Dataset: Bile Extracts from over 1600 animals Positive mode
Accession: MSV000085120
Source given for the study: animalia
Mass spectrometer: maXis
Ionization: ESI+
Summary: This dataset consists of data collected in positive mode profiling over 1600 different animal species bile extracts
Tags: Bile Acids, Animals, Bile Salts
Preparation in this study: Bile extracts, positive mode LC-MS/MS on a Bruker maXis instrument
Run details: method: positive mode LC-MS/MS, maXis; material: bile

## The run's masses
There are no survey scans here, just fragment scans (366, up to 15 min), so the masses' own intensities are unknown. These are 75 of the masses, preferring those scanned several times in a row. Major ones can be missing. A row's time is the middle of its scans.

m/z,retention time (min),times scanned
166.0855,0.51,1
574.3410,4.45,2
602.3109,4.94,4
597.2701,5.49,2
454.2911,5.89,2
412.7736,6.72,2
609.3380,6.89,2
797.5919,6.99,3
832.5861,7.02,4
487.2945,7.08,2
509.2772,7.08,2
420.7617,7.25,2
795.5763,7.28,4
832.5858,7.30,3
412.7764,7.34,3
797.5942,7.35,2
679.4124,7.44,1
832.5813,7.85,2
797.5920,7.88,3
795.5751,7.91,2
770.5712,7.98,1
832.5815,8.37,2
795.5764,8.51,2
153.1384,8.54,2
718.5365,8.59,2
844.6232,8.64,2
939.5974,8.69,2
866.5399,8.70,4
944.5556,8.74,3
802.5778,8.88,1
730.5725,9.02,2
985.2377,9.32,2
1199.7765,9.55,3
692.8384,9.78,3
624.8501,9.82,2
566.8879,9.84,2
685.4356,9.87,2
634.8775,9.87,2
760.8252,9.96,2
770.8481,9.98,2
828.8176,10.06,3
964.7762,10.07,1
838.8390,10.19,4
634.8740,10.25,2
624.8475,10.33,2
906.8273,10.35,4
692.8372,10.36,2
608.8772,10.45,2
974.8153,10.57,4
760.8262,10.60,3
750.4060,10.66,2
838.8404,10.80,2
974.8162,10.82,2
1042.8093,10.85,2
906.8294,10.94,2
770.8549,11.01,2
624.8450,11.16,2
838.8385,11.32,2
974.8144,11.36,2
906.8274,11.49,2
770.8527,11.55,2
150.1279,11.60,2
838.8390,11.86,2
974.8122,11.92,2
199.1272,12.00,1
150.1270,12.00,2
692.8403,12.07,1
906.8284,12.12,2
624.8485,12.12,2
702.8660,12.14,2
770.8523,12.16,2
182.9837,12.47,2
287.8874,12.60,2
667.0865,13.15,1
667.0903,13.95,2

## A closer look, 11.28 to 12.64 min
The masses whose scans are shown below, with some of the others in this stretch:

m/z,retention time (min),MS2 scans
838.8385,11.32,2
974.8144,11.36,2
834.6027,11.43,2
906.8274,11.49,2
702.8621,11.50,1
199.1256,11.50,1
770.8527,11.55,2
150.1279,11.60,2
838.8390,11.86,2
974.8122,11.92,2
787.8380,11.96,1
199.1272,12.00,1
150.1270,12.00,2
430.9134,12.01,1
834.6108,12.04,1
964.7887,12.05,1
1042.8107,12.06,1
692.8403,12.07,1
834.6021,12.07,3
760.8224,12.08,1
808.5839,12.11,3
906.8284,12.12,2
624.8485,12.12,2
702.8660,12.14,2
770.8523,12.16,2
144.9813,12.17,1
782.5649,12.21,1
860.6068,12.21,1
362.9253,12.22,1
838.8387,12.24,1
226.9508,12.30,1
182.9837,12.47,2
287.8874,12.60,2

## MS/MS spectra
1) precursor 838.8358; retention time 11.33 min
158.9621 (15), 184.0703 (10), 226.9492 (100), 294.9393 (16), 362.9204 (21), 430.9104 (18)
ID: Reads as salt cluster ion. (p = 0.89)

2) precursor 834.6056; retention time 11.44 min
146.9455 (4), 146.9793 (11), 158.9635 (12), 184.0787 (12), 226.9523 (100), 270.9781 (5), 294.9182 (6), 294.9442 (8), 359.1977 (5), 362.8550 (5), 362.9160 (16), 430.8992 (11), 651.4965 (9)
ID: Best ion formula, uncertain: C48H85NO8P+. This ion alone may not settle the call. Much of the strong signal is not assigned to this ion.

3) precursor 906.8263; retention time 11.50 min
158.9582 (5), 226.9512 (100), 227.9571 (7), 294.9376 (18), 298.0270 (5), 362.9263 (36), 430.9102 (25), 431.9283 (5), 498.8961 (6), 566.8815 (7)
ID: Reads as salt cluster ion. (p = 0.90)

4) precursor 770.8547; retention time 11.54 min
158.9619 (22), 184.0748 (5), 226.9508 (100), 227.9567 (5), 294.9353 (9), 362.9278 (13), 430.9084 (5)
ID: Reads as salt cluster ion. (p = 0.90)

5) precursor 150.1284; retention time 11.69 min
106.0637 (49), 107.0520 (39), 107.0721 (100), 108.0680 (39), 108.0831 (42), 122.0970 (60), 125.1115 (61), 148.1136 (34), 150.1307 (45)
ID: Best ion formula, uncertain: C10H16N+. This scan alone may not settle the call.

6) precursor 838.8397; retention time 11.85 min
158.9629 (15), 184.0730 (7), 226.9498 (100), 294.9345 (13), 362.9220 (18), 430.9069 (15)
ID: Reads as salt cluster ion. (p = 0.89)

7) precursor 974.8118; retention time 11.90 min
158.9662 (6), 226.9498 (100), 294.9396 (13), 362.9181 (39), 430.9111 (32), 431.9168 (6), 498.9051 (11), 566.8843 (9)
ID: Reads as salt cluster ion. (p = 0.65)

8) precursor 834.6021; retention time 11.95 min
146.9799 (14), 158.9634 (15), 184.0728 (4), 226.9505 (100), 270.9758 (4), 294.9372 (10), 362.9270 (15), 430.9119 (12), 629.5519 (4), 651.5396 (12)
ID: The ion is C48H85NO8P+. This ion alone may not settle the call. Much of the strong signal is not assigned to this ion.

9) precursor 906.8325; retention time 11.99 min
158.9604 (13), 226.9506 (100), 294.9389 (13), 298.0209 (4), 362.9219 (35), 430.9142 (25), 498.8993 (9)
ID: Likely salt cluster ion: C13H13O26Na14+. This scan alone may not settle the call. (p = 0.86)

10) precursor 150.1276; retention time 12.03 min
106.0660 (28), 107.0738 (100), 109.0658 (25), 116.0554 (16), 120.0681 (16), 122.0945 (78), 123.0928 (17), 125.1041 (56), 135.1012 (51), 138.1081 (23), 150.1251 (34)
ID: The ion is C10H16N+. This scan alone may not settle the call. Much of the strong signal is not assigned to this ion.

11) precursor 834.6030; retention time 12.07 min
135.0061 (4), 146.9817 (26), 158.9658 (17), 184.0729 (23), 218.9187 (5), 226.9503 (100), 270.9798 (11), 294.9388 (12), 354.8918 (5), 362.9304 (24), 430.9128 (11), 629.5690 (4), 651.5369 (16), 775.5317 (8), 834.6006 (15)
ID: Best ion formula, uncertain: C48H85NO8P+. This scan alone may not settle the call. Much of the strong signal is not assigned to this ion.

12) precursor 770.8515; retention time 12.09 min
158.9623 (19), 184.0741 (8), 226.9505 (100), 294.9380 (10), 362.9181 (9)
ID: Reads as salt cluster ion. (p = 0.90)

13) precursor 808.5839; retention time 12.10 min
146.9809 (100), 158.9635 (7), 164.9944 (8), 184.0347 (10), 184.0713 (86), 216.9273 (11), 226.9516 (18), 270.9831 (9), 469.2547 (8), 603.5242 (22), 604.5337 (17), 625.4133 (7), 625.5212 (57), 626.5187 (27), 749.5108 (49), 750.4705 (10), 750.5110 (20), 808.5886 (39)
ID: Best ion formula, uncertain: C44H84NNaO8P+. (p = 0.59). Class: Glycerophospholipids.
Peaks:
- 146.9809 = C2H5NaO4P+
- 625.4133 = C33H63NaO7P+ (C11H21NO lost)
- 749.5108 = C41H75NaO8P+ (C3H9N lost)
- 808.5886 = C44H84NNaO8P+ precursor

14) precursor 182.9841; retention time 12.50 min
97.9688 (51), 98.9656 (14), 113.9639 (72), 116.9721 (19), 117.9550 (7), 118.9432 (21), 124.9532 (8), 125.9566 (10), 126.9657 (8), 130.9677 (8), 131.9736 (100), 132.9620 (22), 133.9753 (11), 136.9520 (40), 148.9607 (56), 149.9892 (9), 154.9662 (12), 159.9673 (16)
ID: Reads as inorganic or metal-containing ion. (p = 0.80)

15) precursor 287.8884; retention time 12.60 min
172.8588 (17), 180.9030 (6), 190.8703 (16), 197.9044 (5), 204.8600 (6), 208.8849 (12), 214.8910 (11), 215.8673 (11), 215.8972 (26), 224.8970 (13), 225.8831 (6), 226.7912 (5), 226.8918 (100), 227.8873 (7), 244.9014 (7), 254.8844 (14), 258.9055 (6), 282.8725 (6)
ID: Best ion formula, uncertain: C7HCl2NNaO4S+. This scan alone may not settle the call. Much of the strong signal is not assigned to this ion.

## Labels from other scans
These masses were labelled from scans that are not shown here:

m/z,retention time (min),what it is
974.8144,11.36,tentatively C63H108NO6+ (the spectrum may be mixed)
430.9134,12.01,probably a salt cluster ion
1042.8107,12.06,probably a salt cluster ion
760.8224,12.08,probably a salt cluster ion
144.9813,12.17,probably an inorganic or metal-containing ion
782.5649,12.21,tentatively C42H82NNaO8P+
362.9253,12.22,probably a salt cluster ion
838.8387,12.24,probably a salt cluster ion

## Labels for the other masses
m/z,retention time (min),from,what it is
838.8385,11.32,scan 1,probably a salt cluster ion
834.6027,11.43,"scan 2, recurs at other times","tentatively C48H85NO8P+ (the spectrum may be mixed) (perhaps background, or a peak's tail)"
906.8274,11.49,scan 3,probably a salt cluster ion
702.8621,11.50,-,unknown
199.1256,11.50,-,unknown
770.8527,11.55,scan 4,probably a salt cluster ion
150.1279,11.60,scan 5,tentatively C10H16N+
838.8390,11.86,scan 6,probably a salt cluster ion
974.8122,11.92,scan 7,probably a salt cluster ion
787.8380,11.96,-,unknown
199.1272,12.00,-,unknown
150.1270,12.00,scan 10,probably C10H16N+ (the spectrum may be mixed)
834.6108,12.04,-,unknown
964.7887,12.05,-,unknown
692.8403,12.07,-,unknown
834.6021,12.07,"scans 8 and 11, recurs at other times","probably C48H85NO8P+ (the spectrum may be mixed) (perhaps background, or a peak's tail)"
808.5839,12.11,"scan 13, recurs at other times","tentatively C44H84NNaO8P+ (perhaps background, or a peak's tail)"
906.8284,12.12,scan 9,probably a salt cluster ion
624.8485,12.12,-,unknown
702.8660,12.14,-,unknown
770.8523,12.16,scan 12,probably a salt cluster ion
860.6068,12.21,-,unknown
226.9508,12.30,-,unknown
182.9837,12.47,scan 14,probably an inorganic or metal-containing ion
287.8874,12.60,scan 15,tentatively C7HCl2NNaO4S+ (the spectrum may be mixed)